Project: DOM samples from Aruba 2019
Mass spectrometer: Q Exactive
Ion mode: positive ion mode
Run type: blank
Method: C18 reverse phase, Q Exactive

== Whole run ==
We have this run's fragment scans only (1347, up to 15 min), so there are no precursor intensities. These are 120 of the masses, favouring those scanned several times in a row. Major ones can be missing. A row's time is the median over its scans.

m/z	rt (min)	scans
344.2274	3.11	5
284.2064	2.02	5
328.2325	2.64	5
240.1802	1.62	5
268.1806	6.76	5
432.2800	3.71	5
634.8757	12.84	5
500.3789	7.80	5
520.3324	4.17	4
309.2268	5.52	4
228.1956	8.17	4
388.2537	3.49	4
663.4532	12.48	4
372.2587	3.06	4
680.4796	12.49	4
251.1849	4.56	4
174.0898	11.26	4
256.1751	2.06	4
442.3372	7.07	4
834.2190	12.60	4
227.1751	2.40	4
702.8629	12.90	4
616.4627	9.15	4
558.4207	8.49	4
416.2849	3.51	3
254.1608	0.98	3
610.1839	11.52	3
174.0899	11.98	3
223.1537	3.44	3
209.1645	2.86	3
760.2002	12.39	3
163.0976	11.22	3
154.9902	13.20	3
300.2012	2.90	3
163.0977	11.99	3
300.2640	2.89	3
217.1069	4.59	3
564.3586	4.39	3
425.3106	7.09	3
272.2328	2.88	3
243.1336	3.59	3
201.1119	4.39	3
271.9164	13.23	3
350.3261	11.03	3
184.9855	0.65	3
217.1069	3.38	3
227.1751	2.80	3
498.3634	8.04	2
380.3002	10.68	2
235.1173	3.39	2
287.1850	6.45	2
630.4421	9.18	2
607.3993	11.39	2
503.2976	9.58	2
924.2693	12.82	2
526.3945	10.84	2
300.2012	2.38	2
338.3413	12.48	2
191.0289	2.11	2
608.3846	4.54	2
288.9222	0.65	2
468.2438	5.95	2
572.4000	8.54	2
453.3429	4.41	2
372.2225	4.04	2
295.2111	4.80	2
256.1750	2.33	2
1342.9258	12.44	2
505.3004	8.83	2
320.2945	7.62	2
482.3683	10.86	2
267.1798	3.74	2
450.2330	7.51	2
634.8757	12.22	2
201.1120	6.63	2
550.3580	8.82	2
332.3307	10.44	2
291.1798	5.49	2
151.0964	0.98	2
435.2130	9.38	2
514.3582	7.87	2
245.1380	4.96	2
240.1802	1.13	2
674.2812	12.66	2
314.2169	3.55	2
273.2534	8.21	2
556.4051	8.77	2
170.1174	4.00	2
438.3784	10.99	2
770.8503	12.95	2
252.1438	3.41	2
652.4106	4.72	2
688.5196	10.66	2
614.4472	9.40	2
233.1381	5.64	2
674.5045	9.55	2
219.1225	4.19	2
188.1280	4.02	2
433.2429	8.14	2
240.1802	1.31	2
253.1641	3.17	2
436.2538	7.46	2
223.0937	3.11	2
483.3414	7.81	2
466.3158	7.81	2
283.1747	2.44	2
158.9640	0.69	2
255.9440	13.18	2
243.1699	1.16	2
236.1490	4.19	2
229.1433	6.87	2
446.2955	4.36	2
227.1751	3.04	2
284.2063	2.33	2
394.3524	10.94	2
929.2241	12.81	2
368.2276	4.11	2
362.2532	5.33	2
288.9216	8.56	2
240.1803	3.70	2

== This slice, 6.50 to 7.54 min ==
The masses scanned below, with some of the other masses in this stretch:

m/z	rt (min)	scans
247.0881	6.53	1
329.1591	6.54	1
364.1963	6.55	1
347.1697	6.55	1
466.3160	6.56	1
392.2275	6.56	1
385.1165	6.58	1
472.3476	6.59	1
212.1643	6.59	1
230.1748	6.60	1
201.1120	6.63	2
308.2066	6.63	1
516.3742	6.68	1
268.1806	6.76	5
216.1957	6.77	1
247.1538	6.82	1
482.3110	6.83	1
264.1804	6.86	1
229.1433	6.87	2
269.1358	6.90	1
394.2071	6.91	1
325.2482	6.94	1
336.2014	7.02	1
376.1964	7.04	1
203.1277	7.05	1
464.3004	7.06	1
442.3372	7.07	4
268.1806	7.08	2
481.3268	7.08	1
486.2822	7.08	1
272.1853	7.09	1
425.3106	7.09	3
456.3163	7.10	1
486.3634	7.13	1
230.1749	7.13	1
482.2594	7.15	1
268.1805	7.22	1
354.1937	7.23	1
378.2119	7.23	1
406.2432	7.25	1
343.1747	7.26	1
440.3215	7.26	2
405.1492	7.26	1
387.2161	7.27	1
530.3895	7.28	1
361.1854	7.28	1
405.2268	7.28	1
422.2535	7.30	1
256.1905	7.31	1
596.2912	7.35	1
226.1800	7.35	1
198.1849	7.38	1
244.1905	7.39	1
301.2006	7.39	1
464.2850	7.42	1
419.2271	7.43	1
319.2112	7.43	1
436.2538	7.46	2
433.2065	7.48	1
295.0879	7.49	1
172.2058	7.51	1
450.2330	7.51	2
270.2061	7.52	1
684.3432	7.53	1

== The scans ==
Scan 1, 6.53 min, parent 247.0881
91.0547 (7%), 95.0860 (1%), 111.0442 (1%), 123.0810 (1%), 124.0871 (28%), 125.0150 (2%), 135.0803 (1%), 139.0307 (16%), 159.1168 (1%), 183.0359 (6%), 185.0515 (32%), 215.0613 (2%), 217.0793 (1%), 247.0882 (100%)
Tentatively (Methoxymethyl)diphenylphosphine oxide, COCP(=O)(c1ccccc1)c1ccccc1 or a related isomer (C14H15O2P, [M+H]+). (p = 0.64). Class: Benzene and substituted derivatives.
Chance of each structure: (Methoxymethyl)diphenylphosphine oxide, COCP(=O)(c1ccccc1)c1ccccc1 as [M+H]+: 19%; dimethoxy(diphenyl)phosphanium, CO[P+](OC)(c1ccccc1)c1ccccc1 as [M]+: 7%; methoxymethoxy(diphenyl)phosphane, COCOP(c1ccccc1)c1ccccc1 as [M+H]+: 5%; something else: 69%

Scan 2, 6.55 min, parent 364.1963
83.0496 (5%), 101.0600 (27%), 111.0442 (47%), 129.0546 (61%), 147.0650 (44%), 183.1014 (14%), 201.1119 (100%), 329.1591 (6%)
[M+NH4]+ of C16H26O8; best candidate, uncertain: 6-[4-(5-carboxypentanoyloxy)butoxy]-6-oxohexanoic acid, O=C(O)CCCCC(=O)OCCCCOC(=O)CCCCC(=O)O. (p = 0.63). Class: Carboxylic acids and derivatives.
Assigned peaks: 329.1591 = C16H25O7+ (H2O + NH3 lost); 201.1119 = C10H17O4+; 183.1014 = C10H15O3+; 147.0650 = C6H11O4+; 129.0546 = C6H9O3+; 111.0442 = C6H7O2+; 101.0600 = C5H9O2+; 83.0496 = C5H7O+
Chance of each structure for C16H26O8 [M+NH4]+: 6-[4-(5-carboxypentanoyloxy)butoxy]-6-oxohexanoic acid, O=C(O)CCCCC(=O)OCCCCOC(=O)CCCCC(=O)O: 63%; 6-[3-(5-carboxypentanoyloxy)butoxy]-6-oxohexanoic acid, CC(CCOC(=O)CCCCC(=O)O)OC(=O)CCCCC(=O)O: 15%; something else: 22%

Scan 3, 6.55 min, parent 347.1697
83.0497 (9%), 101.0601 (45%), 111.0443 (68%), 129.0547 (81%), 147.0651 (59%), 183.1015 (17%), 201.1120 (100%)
Elutes with scan 2, and the two masses fit one molecule, C16H26O8, as [M+NH4]+ there and [M+H]+ here. So this ion is probably C16H27O8+.
Assigned peaks: 201.1120 = C10H17O4+; 183.1015 = C10H15O3+; 147.0651 = C6H11O4+; 129.0547 = C6H9O3+; 111.0443 = C6H7O2+; 101.0601 = C5H9O2+; 83.0497 = C5H7O+
Chance of each structure for C16H26O8 [M+H]+: 6-[4-(5-carboxypentanoyloxy)butoxy]-6-oxohexanoic acid, O=C(O)CCCCC(=O)OCCCCOC(=O)CCCCC(=O)O: 46%; 6-[3-(5-carboxypentanoyloxy)butoxy]-6-oxohexanoic acid, CC(CCOC(=O)CCCCC(=O)O)OC(=O)CCCCC(=O)O: 15%; CC(COC(=O)CCCCC(=O)O)COC(=O)CCCCC(=O)O: 5%; something else: 34%

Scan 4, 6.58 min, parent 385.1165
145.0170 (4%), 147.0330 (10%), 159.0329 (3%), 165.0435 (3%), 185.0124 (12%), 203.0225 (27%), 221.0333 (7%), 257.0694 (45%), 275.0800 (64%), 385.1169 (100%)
Likely metal adduct ion. (p = 0.51)

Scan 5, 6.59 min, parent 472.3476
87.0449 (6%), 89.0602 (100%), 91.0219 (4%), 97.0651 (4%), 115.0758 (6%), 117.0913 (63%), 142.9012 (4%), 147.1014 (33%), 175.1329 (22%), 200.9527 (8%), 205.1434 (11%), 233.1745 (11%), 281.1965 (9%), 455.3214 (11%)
Likely formula C22H46O9 ([M+NH4]+, ion C22H50NO9+). (p = 0.97). Class: Organooxygen compounds.
Assigned peaks: 455.3214 = C22H47O9+ (NH3 lost); 281.1965 = C13H29O6+; 233.1745 = C12H25O4+; 205.1434 = C10H21O4+; 175.1329 = C9H19O3+; 147.1014 = C7H15O3+; 117.0913 = C6H13O2+; 115.0758 = C6H11O2+; 89.0602 = C4H9O2+; 87.0449 = C4H7O2+
Chance of each structure for C22H46O9 [M+NH4]+: CC(CO)OCC(C)OCC(C)OCC(C)OCC(C)OCC(C)OCCOCCO (in silico): 9%; COCC(O)COC(C)COC(C)COC(C)COC(C)COC(C)COC(C)CO: 4%; something else: 87%

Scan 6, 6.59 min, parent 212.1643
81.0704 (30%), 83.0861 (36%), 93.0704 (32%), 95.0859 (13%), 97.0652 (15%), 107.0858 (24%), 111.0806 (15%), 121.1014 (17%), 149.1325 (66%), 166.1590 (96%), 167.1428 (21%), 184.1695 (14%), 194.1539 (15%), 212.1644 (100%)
Composition C12H22NO2+; not identified further. (p = 1.00).
Assigned peaks: 212.1644 = C12H22NO2+ precursor; 194.1539 = C12H20NO+ (H2O lost); 184.1695 = C11H22NO+ (CO lost); 167.1428 = C11H19O+ (CH3NO lost); 166.1590 = C11H20N+ (CH2O2 lost); 149.1325 = C11H17+ (CH5NO2 lost); 121.1014 = C9H13+ (C3H9NO2 lost); 111.0806 = C7H11O+; 107.0858 = C8H11+; 97.0652 = C6H9O+; 95.0859 = C7H11+; 93.0704 = C7H9+; 83.0861 = C6H11+; 81.0704 = C6H9+

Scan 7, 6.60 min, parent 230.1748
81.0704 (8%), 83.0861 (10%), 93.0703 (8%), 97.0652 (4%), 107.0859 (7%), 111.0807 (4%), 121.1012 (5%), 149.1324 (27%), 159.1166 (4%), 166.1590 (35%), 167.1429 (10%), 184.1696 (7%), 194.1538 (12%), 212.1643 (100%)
Likely formula C12H23NO3 ([M+H]+, ion C12H24NO3+). (p = 0.98). Class: Fatty Acyls.
Assigned peaks: 212.1643 = C12H22NO2+ (H2O lost); 194.1538 = C12H20NO+ (2 H2O lost); 184.1696 = C11H22NO+ (CH2O2 lost); 167.1429 = C11H19O+ (CH5NO2 lost); 166.1590 = C11H20N+ (CH2O2 + H2O lost); 159.1166 = C12H15+; 149.1324 = C11H17+; 121.1012 = C9H13+; 107.0859 = C8H11+; 93.0703 = C7H9+; 83.0861 = C6H11+; 81.0704 = C6H9+
Chance of each structure for C12H23NO3 [M+H]+: 12-amino-12-oxododecanoic acid, NC(=O)CCCCCCCCCCC(=O)O (in silico): 21%; something else: 79%

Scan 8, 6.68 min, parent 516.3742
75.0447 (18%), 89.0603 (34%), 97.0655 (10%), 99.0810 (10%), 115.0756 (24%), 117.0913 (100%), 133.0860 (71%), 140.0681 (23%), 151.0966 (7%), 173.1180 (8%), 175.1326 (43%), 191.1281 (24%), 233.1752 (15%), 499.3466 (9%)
Likely formula C24H50O10 ([M+NH4]+, ion C24H54NO10+). (p = 0.96).
Assigned peaks: 233.1752 = C12H25O4+; 191.1281 = C9H19O4+; 175.1326 = C9H19O3+; 173.1180 = C9H17O3+; 151.0966 = C6H15O4+; 133.0860 = C6H13O3+; 117.0913 = C6H13O2+; 115.0756 = C6H11O2+; 99.0810 = C6H11O+; 97.0655 = C6H9O+; 89.0603 = C4H9O2+; 75.0447 = C3H7O2+

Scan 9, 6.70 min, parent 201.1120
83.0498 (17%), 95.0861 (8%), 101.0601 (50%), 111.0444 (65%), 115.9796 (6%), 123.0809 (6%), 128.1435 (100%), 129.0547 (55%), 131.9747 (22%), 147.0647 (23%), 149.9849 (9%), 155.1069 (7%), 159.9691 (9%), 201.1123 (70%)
Composition C10H17O4+; not identified further. (p = 1.00).
Assigned peaks: 201.1123 = C10H17O4+ precursor; 155.1069 = C9H15O2+ (CH2O2 lost); 147.0647 = C6H11O4+ (C4H6 lost); 129.0547 = C6H9O3+ (C4H8O lost); 123.0809 = C8H11O+ (C2H6O3 lost); 111.0444 = C6H7O2+ (C4H10O2 lost); 101.0601 = C5H9O2+; 95.0861 = C7H11+; 83.0498 = C5H7O+

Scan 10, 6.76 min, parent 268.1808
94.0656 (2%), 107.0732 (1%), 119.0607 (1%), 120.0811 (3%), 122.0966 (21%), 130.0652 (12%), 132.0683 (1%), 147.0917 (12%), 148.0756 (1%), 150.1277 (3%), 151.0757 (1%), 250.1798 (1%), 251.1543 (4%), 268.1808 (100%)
Likely formula C17H21N3 ([M+H]+, ion C17H22N3+). (p = 0.97).
Assigned peaks: 268.1808 = C17H22N3+ precursor; 251.1543 = C17H19N2+ (NH3 lost); 150.1277 = C10H16N+; 147.0917 = C9H11N2+; 130.0652 = C9H8N+; 122.0966 = C8H12N+; 120.0811 = C8H10N+; 119.0607 = C7H7N2+; 94.0656 = C6H8N+

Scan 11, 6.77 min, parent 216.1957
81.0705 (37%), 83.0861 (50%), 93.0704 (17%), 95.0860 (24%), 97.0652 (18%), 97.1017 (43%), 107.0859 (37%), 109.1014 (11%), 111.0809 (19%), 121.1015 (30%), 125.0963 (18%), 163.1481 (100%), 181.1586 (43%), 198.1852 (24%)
Composition C12H26NO2+; not identified further. (p = 1.00).
Assigned peaks: 198.1852 = C12H24NO+ (H2O lost); 181.1586 = C12H21O+ (H2O + NH3 lost); 163.1481 = C12H19+ (2 H2O + NH3 lost); 121.1015 = C9H13+; 111.0809 = C7H11O+; 109.1014 = C8H13+; 107.0859 = C8H11+; 97.1017 = C7H13+; 97.0652 = C6H9O+; 95.0860 = C7H11+; 93.0704 = C7H9+; 83.0861 = C6H11+; 81.0705 = C6H9+

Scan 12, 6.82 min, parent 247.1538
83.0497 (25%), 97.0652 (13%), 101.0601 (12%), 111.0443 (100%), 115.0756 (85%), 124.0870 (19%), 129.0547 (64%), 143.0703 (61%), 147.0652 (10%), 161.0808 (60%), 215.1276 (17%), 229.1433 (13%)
Likely formula C12H22O5 ([M+H]+, ion C12H23O5+). (p = 1.00).
Assigned peaks: 229.1433 = C12H21O4+ (H2O lost); 215.1276 = C11H19O4+ (CH4O lost); 161.0808 = C7H13O4+ (C5H10O lost); 147.0652 = C6H11O4+; 143.0703 = C7H11O3+; 129.0547 = C6H9O3+; 115.0756 = C6H11O2+; 111.0443 = C6H7O2+; 101.0601 = C5H9O2+; 97.0652 = C6H9O+; 83.0497 = C5H7O+

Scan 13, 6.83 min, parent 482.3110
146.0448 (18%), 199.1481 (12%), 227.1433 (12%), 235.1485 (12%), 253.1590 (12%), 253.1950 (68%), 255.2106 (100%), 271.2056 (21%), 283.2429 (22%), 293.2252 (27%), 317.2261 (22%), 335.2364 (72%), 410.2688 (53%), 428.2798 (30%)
Likely formula C26H43NO7 ([M+H]+, ion C26H44NO7+). (p = 0.97). Class: Steroids and steroid derivatives.
Assigned peaks: 428.2798 = C26H38NO4+ (3 H2O lost); 410.2688 = C26H36NO3+; 317.2261 = C24H29+; 283.2429 = C21H31+; 271.2056 = C19H27O+; 255.2106 = C19H27+; 253.1950 = C19H25+; 253.1590 = C18H21O+; 235.1485 = C18H19+; 227.1433 = C16H19O+; 199.1481 = C15H19+; 146.0448 = C5H8NO4+

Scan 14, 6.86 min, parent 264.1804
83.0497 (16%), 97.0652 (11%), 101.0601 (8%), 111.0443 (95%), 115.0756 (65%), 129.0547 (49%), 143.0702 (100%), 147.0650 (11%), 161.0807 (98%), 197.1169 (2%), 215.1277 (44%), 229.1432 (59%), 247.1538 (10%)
Comes out with scan 12, and the two masses fit one molecule, C12H22O5, as [M+H]+ there and [M+NH4]+ here. The ion is then C12H26NO5+.
Assigned peaks: 247.1538 = C12H23O5+ (NH3 lost); 229.1432 = C12H21O4+ (H2O + NH3 lost); 215.1277 = C11H19O4+; 161.0807 = C7H13O4+; 147.0650 = C6H11O4+; 143.0702 = C7H11O3+; 129.0547 = C6H9O3+; 115.0756 = C6H11O2+; 111.0443 = C6H7O2+; 101.0601 = C5H9O2+; 97.0652 = C6H9O+; 83.0497 = C5H7O+
Chance of each structure for C12H22O5 [M+NH4]+: 7-(5-hydroxypentoxy)-7-oxoheptanoic acid, O=C(O)CCCCCC(=O)OCCCCCO: 17%; CC(C)(CO)COC(=O)CCCCCC(=O)O (in silico): 5%; something else: 78%

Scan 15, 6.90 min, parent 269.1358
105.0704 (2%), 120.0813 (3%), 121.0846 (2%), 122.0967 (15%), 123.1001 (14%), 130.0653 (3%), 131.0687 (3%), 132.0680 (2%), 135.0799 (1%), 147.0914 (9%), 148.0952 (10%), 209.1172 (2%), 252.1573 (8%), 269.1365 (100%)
Elutes with scan 12, and together they fit one molecule, C12H22O5, as [M+H]+ there and [M+Na]+ here. Going by this scan only: Small ions: 147.0914 C9H11N2+, 130.0653 C9H8N+, 122.0967 C8H12N+, 105.0704 C8H9+. Possible markers: 130.0653 (indole methylene).

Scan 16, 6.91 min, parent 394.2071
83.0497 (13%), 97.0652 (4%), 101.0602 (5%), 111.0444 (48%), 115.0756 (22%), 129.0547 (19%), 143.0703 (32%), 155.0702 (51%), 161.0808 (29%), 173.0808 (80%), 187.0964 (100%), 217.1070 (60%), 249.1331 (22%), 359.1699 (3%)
Likely formula C17H28O9 ([M+NH4]+, ion C17H32NO9+). (p = 0.98). Class: Carboxylic acids and derivatives.
Assigned peaks: 249.1331 = C11H21O6+; 217.1070 = C10H17O5+; 187.0964 = C9H15O4+; 173.0808 = C8H13O4+; 161.0808 = C7H13O4+; 155.0702 = C8H11O3+; 143.0703 = C7H11O3+; 129.0547 = C6H9O3+; 115.0756 = C6H11O2+; 111.0444 = C6H7O2+; 101.0602 = C5H9O2+; 83.0497 = C5H7O+
Chance of each structure for C17H28O9 [M+NH4]+: COC(=O)CCCCC(=O)OCCOCCOC(=O)CCCCC(=O)O (in silico): 14%; something else: 86%

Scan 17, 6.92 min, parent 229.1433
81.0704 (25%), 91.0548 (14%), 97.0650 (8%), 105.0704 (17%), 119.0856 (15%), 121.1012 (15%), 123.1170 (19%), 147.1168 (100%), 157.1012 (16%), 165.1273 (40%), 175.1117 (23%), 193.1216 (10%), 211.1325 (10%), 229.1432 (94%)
[M+H]+ of C12H20O4. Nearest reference: FA 12:2;O2; the fit is partial. Class: fatty acid.
Assigned peaks: 229.1432 = C12H21O4+ precursor; 193.1216 = C12H17O2+ (2 H2O lost); 175.1117 = C12H15O+ (3 H2O lost); 165.1273 = C11H17O+ (CH2O2 + H2O lost); 157.1012 = C12H13+; 147.1168 = C11H15+; 123.1170 = C9H15+; 121.1012 = C9H13+; 119.0856 = C9H11+; 105.0704 = C8H9+; 97.0650 = C6H9O+; 91.0548 = C7H7+; 81.0704 = C6H9+

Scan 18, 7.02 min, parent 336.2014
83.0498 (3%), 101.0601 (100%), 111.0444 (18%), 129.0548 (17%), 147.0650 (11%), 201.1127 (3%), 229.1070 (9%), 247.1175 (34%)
Composition C15H30NO7+; not identified further. (p = 0.98).
Assigned peaks: 247.1175 = C11H19O6+ (C4H11NO lost); 147.0650 = C6H11O4+; 129.0548 = C6H9O3+; 111.0444 = C6H7O2+; 101.0601 = C5H9O2+

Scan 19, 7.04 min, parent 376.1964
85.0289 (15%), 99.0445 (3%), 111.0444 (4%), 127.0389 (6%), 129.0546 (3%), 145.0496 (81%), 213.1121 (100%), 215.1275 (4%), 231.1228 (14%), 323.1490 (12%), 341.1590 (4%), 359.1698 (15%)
Likely formula C17H26O8 ([M+NH4]+, ion C17H30NO8+). (p = 0.97).
Assigned peaks: 359.1698 = C17H27O8+ (NH3 lost); 323.1490 = C17H23O6+ (2 H2O + NH3 lost); 231.1228 = C11H19O5+; 215.1275 = C11H19O4+; 213.1121 = C11H17O4+; 145.0496 = C6H9O4+; 127.0389 = C6H7O3+; 111.0444 = C6H7O2+; 85.0289 = C4H5O2+

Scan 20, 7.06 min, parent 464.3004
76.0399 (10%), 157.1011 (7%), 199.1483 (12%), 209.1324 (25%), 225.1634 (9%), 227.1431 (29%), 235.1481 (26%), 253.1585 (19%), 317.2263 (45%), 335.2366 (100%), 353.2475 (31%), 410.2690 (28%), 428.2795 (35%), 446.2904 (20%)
Level 3: related to the [M+H]+ ion of glycocholic acid, CC(CCC(=O)NCC(=O)O)C1CCC2C3C(O)CC4CC(O)CCC4(C)C3CC(O)C12C, with -H2 (-2.0157 Da). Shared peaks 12, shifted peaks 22. Formula C26H41NO6, [M+H]+. Suggests two fewer hydrogens (one more ring or double bond). The formula is firmer than the structure.
Assigned peaks: 446.2904 = C26H40NO5+ (H2O lost); 428.2795 = C26H38NO4+ (2 H2O lost); 410.2690 = C26H36NO3+ (3 H2O lost); 353.2475 = C24H33O2+; 335.2366 = C24H31O+; 317.2263 = C24H29+; 253.1585 = C18H21O+; 235.1481 = C18H19+; 227.1431 = C16H19O+; 225.1634 = C17H21+; 209.1324 = C16H17+; 199.1483 = C15H19+; 157.1011 = C12H13+; 76.0399 = C2H6NO2+

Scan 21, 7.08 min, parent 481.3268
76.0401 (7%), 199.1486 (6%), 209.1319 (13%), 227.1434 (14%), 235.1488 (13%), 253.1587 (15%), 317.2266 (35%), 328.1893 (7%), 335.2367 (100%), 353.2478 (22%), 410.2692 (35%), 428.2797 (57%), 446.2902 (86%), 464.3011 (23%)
Appears at about the same time as scan 20, and together they fit one molecule, C26H41NO6, as [M+H]+ there and [M+NH4]+ here. Tentatively 7-oxo-glycodeoxycholate, CC(CCC(=O)NCC(=O)O)C1CCC2C3C(=O)CC4CC(O)CCC4(C)C3CC(O)C12C or a related isomer (C26H41NO6, [M+NH4]+). (p = 0.52). Class: Steroids and steroid derivatives.
Assigned peaks: 464.3011 = C26H42NO6+ (NH3 lost); 446.2902 = C26H40NO5+ (H2O + NH3 lost); 428.2797 = C26H38NO4+ (2 H2O + NH3 lost); 410.2692 = C26H36NO3+; 353.2478 = C24H33O2+; 335.2367 = C24H31O+; 317.2266 = C24H29+; 253.1587 = C18H21O+; 235.1488 = C18H19+; 227.1434 = C16H19O+; 209.1319 = C16H17+; 199.1486 = C15H19+; 76.0401 = C2H6NO2+
Chance of each structure for C26H41NO6 [M+NH4]+: 7-oxo-glycodeoxycholate, CC(CCC(=O)NCC(=O)O)C1CCC2C3C(=O)CC4CC(O)CCC4(C)C3CC(O)C12C: 36%; something else: 64%

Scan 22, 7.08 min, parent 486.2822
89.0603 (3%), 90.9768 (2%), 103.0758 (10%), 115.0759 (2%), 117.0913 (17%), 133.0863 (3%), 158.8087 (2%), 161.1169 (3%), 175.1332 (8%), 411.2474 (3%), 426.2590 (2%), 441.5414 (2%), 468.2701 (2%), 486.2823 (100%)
Elutes with scan 21, and together they fit one molecule, C26H41NO6, as [M+NH4]+ there and [M+Na]+ here. The ion is then C26H41NNaO6+.
Assigned peaks: 486.2823 = C26H41NNaO6+ precursor; 175.1332 = C9H19O3+; 161.1169 = C8H17O3+; 117.0913 = C6H13O2+; 115.0759 = C6H11O2+; 103.0758 = C5H11O2+

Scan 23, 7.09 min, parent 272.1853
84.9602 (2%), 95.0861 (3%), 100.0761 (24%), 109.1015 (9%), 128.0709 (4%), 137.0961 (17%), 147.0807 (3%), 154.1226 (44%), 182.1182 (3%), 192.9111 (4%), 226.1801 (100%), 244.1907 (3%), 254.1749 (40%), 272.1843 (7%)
Likely formula C14H25NO4 ([M+H]+, ion C14H26NO4+). (p = 0.81).
Assigned peaks: 272.1843 = C14H26NO4+ precursor; 254.1749 = C14H24NO3+ (H2O lost); 226.1801 = C13H24NO2+ (CH2O2 lost); 154.1226 = C9H16NO+; 137.0961 = C9H13O+; 128.0709 = C6H10NO2+; 109.1015 = C8H13+; 100.0761 = C5H10NO+

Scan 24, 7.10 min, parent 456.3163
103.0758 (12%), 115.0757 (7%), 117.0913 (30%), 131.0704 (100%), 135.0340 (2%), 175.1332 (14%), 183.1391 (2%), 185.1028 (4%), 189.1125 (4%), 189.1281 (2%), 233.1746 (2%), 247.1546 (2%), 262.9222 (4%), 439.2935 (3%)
Likely formula C21H42O9 ([M+NH4]+, ion C21H46NO9+). (p = 0.98). Class: Organooxygen compounds.
Assigned peaks: 189.1125 = C9H17O4+; 175.1332 = C9H19O3+; 131.0704 = C6H11O3+; 117.0913 = C6H13O2+; 115.0757 = C6H11O2+; 103.0758 = C5H11O2+
Chance of each structure for C21H42O9 [M+NH4]+: CC(O)COC(C)COC(C)COC(C)COC(C)COC(C)COC(C)C(=O)O (in silico): 19%; CC(O)COC(C)COC(C)COC(C)COC(C)COC(C)COCCC(=O)O: 8%; something else: 73%

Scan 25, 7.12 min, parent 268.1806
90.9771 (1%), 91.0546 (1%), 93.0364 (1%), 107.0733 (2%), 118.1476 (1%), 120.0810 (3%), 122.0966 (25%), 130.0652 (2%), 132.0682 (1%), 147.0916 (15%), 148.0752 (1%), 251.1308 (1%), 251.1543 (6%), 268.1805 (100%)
Likely formula C17H21N3 ([M+H]+, ion C17H22N3+). (p = 0.98). Class: Benzene and substituted derivatives.
Assigned peaks: 268.1805 = C17H22N3+ precursor; 251.1543 = C17H19N2+ (NH3 lost); 147.0916 = C9H11N2+; 130.0652 = C9H8N+; 122.0966 = C8H12N+; 120.0810 = C8H10N+

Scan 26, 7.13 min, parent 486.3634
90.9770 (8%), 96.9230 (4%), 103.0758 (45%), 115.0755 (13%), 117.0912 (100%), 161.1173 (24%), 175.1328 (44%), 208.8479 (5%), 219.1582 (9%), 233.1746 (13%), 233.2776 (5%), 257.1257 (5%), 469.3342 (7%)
Likely formula C23H48O9 ([M+NH4]+, ion C23H52NO9+). (p = 0.98).
Assigned peaks: 233.1746 = C12H25O4+; 175.1328 = C9H19O3+; 161.1173 = C8H17O3+; 117.0912 = C6H13O2+; 115.0755 = C6H11O2+; 103.0758 = C5H11O2+
Chance of each structure for C23H48O9 [M+NH4]+: CC(O)COC(C)COC(C)COC(C)COC(C)COC(C)COC(C)COCCO (in silico): 9%; CC(CO)OCC(C)OCC(C)OCC(C)OCC(C)OCC(C)OCC(C)OCCO (in silico): 6%; something else: 85%

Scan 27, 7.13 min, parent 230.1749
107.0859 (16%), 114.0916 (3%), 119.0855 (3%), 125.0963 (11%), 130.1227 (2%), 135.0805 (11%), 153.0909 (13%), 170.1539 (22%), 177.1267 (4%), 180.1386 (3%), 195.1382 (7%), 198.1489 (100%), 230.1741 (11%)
Likely formula C12H23NO3 ([M+H]+, ion C12H24NO3+). (p = 0.78).
Assigned peaks: 230.1741 = C12H24NO3+ precursor; 198.1489 = C11H20NO2+ (CH4O lost); 195.1382 = C12H19O2+ (H2O + NH3 lost); 170.1539 = C10H20NO+ (C2H4O2 lost); 153.0909 = C9H13O2+; 135.0805 = C9H11O+; 125.0963 = C8H13O+; 107.0859 = C8H11+

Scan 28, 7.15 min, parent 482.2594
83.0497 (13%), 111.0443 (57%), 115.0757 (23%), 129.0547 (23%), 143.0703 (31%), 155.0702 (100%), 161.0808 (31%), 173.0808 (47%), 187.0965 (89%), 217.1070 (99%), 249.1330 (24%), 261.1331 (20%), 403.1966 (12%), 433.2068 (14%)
Likely formula C21H36O11 ([M+NH4]+, ion C21H40NO11+). (p = 0.96).
Assigned peaks: 433.2068 = C20H33O10+; 403.1966 = C19H31O9+; 261.1331 = C12H21O6+; 249.1330 = C11H21O6+; 217.1070 = C10H17O5+; 187.0965 = C9H15O4+; 173.0808 = C8H13O4+; 161.0808 = C7H13O4+; 155.0702 = C8H11O3+; 143.0703 = C7H11O3+; 129.0547 = C6H9O3+; 115.0757 = C6H11O2+; 111.0443 = C6H7O2+; 83.0497 = C5H7O+

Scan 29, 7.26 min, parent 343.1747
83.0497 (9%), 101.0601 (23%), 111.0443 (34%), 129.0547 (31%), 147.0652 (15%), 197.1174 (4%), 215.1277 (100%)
Composition C17H27O7+; not identified further. (p = 0.96).
Assigned peaks: 215.1277 = C11H19O4+; 147.0652 = C6H11O4+; 129.0547 = C6H9O3+; 111.0443 = C6H7O2+; 101.0601 = C5H9O2+; 83.0497 = C5H7O+

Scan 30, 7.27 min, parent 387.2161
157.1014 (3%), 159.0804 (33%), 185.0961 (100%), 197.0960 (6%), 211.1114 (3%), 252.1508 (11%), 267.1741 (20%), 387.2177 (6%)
Composition C23H31O5+; not identified further. (p = 0.99).
Assigned peaks: 387.2177 = C23H31O5+ precursor; 267.1741 = C19H23O+; 252.1508 = C18H20O+•; 197.0960 = C14H13O+; 185.0961 = C13H13O+; 159.0804 = C11H11O+

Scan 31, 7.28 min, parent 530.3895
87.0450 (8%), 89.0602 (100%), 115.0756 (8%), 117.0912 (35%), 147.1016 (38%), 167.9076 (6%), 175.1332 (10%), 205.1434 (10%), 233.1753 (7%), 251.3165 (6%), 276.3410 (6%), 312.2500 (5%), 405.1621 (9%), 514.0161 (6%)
Likely formula C25H52O10 ([M+NH4]+, ion C25H56NO10+). (p = 0.96). Class: Organooxygen compounds.
Assigned peaks: 233.1753 = C12H25O4+; 205.1434 = C10H21O4+; 175.1332 = C9H19O3+; 147.1016 = C7H15O3+; 117.0912 = C6H13O2+; 115.0756 = C6H11O2+; 89.0602 = C4H9O2+; 87.0450 = C4H7O2+
Chance of each structure for C25H52O10 [M+NH4]+: CC(CO)OCC(C)OCC(C)OCC(C)OCC(C)OCC(C)OCC(C)OCCOCCO (in silico): 16%; CC(O)COC(C)COC(C)COC(C)COC(C)COC(C)COC(C)COCCOCCO (in silico): 3%; something else: 81%

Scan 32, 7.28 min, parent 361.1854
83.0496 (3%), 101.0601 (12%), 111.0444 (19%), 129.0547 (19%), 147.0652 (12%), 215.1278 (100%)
Composition C17H29O8+; not identified further. (p = 0.98). Class: Carboxylic acids and derivatives.
Assigned peaks: 215.1278 = C11H19O4+; 147.0652 = C6H11O4+; 129.0547 = C6H9O3+; 111.0444 = C6H7O2+; 101.0601 = C5H9O2+

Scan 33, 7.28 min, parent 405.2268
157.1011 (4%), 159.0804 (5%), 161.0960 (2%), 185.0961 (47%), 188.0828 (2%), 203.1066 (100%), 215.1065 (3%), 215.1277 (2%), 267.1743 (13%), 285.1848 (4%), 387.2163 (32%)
Composition C23H33O6+; not identified further. (p = 1.00).
Assigned peaks: 387.2163 = C23H31O5+ (H2O lost); 267.1743 = C19H23O+; 203.1066 = C13H15O2+; 185.0961 = C13H13O+; 159.0804 = C11H11O+; 157.1011 = C12H13+

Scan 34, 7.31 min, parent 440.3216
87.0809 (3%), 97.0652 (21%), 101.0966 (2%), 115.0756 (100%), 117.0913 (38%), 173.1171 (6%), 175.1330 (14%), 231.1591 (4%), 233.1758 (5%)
Likely formula C21H42O8 ([M+NH4]+, ion C21H46NO8+). (p = 0.99). Class: Organooxygen compounds.
Assigned peaks: 233.1758 = C12H25O4+; 231.1591 = C12H23O4+; 175.1330 = C9H19O3+; 173.1171 = C9H17O3+; 117.0913 = C6H13O2+; 115.0756 = C6H11O2+; 97.0652 = C6H9O+
Chance of each structure for C21H42O8 [M+NH4]+: CC(O)COC(C)COC(C)COC(C)COC(C)COC(C)COCC1CO1 (in silico): 13%; something else: 87%

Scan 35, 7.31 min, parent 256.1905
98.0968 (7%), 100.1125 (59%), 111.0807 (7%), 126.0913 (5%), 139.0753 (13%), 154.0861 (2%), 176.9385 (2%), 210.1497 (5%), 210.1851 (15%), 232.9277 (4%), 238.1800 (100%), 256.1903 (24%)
Likely formula C14H25NO3 ([M+H]+, ion C14H26NO3+). (p = 0.94).
Assigned peaks: 256.1903 = C14H26NO3+ precursor; 238.1800 = C14H24NO2+ (H2O lost); 210.1851 = C13H24NO+ (CH2O2 lost); 210.1497 = C12H20NO2+ (C2H6O lost); 139.0753 = C8H11O2+; 126.0913 = C7H12NO+; 111.0807 = C7H11O+; 100.1125 = C6H14N+; 98.0968 = C6H12N+

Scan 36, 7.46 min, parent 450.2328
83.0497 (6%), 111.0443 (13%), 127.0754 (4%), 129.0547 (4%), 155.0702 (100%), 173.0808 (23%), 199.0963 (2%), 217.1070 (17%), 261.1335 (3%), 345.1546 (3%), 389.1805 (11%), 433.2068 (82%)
[M+NH4]+ of C20H32O10, probably 1,4,7,14,17,20-hexaoxacyclohexacosane-8,13,21,26-tetrone, O=C1CCCCC(=O)OCCOCCOC(=O)CCCCC(=O)OCCOCCO1. (p = 0.73). Class: Carboxylic acids and derivatives.
Assigned peaks: 433.2068 = C20H33O10+ (NH3 lost); 389.1805 = C18H29O9+ (C2H7NO lost); 217.1070 = C10H17O5+; 173.0808 = C8H13O4+; 155.0702 = C8H11O3+; 111.0443 = C6H7O2+; 83.0497 = C5H7O+
Chance of each structure for C20H32O10 [M+NH4]+: 1,4,7,14,17,20-hexaoxacyclohexacosane-8,13,21,26-tetrone, O=C1CCCCC(=O)OCCOCCOC(=O)CCCCC(=O)OCCOCCO1: 73%; something else: 27%

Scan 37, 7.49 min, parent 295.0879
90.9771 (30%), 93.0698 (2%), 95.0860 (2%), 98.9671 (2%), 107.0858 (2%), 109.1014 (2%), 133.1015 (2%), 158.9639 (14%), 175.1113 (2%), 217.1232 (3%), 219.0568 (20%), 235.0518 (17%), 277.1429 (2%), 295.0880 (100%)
Best ion formula, uncertain: C18H16O2P+. This spectrum alone may not be enough to confirm it.

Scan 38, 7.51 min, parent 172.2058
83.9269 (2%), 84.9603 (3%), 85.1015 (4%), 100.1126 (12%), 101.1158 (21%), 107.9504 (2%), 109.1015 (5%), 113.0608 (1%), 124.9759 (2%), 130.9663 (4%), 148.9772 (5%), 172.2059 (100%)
Likely formula C11H25N ([M+H]+, ion C11H26N+).

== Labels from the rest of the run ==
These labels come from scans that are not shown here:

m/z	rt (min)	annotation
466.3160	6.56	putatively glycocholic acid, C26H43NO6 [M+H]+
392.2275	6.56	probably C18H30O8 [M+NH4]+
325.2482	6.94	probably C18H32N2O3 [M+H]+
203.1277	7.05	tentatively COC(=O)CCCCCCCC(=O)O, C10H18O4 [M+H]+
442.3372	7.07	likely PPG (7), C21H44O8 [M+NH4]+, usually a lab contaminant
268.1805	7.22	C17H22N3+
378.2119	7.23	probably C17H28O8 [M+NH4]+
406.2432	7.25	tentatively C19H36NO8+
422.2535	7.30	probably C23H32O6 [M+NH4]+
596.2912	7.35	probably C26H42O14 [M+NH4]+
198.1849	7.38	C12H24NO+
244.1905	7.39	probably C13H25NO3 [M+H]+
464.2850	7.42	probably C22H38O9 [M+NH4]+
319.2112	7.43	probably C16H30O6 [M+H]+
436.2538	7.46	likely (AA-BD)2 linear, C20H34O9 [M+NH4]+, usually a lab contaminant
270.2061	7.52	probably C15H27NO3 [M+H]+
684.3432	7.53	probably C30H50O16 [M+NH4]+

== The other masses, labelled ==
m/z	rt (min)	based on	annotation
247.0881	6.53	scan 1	tentatively (Methoxymethyl)diphenylphosphine oxide or an isomer, C14H15O2P [M+H]+
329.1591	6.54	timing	probably [M+H-H2O]+ of the molecule that gives 364.1963 (C16H26O8), usually a lab contaminant
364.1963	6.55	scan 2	tentatively 6-[4-(5-carboxypentanoyloxy)butoxy]-6-oxohexanoic acid, C16H26O8 [M+NH4]+, usually a lab contaminant
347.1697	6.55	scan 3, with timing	probably [M+H]+ of the molecule that gives 364.1963 (C16H26O8), usually a lab contaminant
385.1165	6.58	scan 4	probably a metal adduct ion
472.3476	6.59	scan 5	probably C22H46O9 [M+NH4]+
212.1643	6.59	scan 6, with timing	probably [M+H-H2O]+ of the molecule that gives 230.1748 (C12H23NO3)
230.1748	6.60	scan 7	probably C12H23NO3 [M+H]+
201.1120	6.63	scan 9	C10H17O4+
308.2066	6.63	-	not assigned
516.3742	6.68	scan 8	probably C24H50O10 [M+NH4]+
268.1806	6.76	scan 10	probably C17H21N3 [M+H]+
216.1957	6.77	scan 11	C12H26NO2+
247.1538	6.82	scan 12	probably C12H22O5 [M+H]+
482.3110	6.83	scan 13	probably C26H43NO7 [M+H]+
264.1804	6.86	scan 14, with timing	probably [M+NH4]+ of the molecule that gives 247.1538 (C12H22O5)
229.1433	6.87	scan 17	tentatively FA 12:2;O2 or an isomer, C12H20O4 [M+H]+
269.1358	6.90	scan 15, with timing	probably [M+Na]+ of the molecule that gives 247.1538 (C12H22O5)
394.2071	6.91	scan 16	probably C17H28O9 [M+NH4]+
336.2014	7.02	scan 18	C15H30NO7+
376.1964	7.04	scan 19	probably C17H26O8 [M+NH4]+
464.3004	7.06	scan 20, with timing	probably [M+H]+ of the molecule that gives 481.3268 (tentatively 7-oxo-glycodeoxycholate or an isomer)
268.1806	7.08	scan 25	probably C17H21N3 [M+H]+
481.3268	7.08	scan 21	tentatively 7-oxo-glycodeoxycholate or an isomer, C26H41NO6 [M+NH4]+
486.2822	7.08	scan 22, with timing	probably [M+Na]+ of the molecule that gives 481.3268 (tentatively 7-oxo-glycodeoxycholate or an isomer)
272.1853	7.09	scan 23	probably C14H25NO4 [M+H]+
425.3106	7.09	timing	probably [M+H]+ of the molecule that gives 442.3372 (likely PPG (7)), usually a lab contaminant
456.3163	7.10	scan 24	probably C21H42O9 [M+NH4]+
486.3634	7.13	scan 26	probably C23H48O9 [M+NH4]+
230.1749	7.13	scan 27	probably C12H23NO3 [M+H]+
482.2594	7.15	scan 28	probably C21H36O11 [M+NH4]+
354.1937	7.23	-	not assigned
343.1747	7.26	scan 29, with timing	probably [M+H-H2O]+ of the molecule that gives 378.2119 (C17H28O8)
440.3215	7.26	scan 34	probably C21H42O8 [M+NH4]+
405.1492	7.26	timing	probably [M+2Na-H]+ of the molecule that gives 378.2119 (C17H28O8)
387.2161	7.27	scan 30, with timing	probably [M+H-H2O]+ of the molecule that gives 422.2535 (C23H32O6)
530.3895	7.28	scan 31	probably C25H52O10 [M+NH4]+
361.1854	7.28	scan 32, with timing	probably [M+H]+ of the molecule that gives 378.2119 (C17H28O8)
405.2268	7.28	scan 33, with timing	probably [M+H]+ of the molecule that gives 422.2535 (C23H32O6)
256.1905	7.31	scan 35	probably C14H25NO3 [M+H]+
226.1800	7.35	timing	probably [M+H-H2O]+ of the molecule that gives 244.1905 (C13H25NO3)
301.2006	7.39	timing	probably [M+H-H2O]+ of the molecule that gives 319.2112 (C16H30O6)
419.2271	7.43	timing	probably [M+H]+ of the molecule that gives 436.2538 (likely (AA-BD)2 linear), usually a lab contaminant
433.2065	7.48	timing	probably [M+H]+ of the molecule that gives 450.2330 (C20H32O10), usually a lab contaminant
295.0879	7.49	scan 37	tentatively C18H16O2P+
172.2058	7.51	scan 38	probably C11H25N [M+H]+
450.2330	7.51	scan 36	likely 1,4,7,14,17,20-hexaoxacyclohexacosane-8,13,21,26-tetrone, C20H32O10 [M+NH4]+, usually a lab contaminant

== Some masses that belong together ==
- At 6.55 min, 3 masses probably come from one molecule, tentatively 6-[4-(5-carboxypentanoyloxy)butoxy]-6-oxohexanoic acid (C16H26O8), usually a lab contaminant: 364.1963 [M+NH4]+, 347.1697 [M+H]+ and 329.1591 [M+H-H2O]+.
- At 6.60 min, 2 masses probably come from one molecule, C12H23NO3: 230.1748 [M+H]+ and 212.1643 [M+H-H2O]+.
- At 6.82 min, 3 masses probably come from one molecule, C12H22O5: 247.1538 [M+H]+, 269.1358 [M+Na]+ and 264.1804 [M+NH4]+.
- At 7.07 min, 2 masses probably come from one molecule, likely PPG (7) (C21H44O8), usually a lab contaminant: 442.3372 [M+NH4]+ and 425.3106 [M+H]+.
- At 7.08 min, 3 masses probably come from one molecule, tentatively 7-oxo-glycodeoxycholate or an isomer (C26H41NO6): 481.3268 [M+NH4]+, 464.3004 [M+H]+ and 486.2822 [M+Na]+.
- At 7.23 min, 4 masses probably come from one molecule, C17H28O8: 378.2119 [M+NH4]+, 361.1854 [M+H]+, 343.1747 [M+H-H2O]+ and 405.1492 [M+2Na-H]+.
- At 7.30 min, 3 masses probably come from one molecule, C23H32O6: 422.2535 [M+NH4]+, 405.2268 [M+H]+ and 387.2161 [M+H-H2O]+.
- At 7.39 min, 2 masses probably come from one molecule, C13H25NO3: 244.1905 [M+H]+ and 226.1800 [M+H-H2O]+.
- At 7.43 min, 2 masses probably come from one molecule, C16H30O6: 319.2112 [M+H]+ and 301.2006 [M+H-H2O]+.
- At 7.46 min, 2 masses probably come from one molecule, likely (AA-BD)2 linear (C20H34O9), usually a lab contaminant: 436.2538 [M+NH4]+ and 419.2271 [M+H]+.
- At 7.51 min, 2 masses probably come from one molecule, likely 1,4,7,14,17,20-hexaoxacyclohexacosane-8,13,21,26-tetrone (C20H32O10), usually a lab contaminant: 450.2330 [M+NH4]+ and 433.2065 [M+H]+.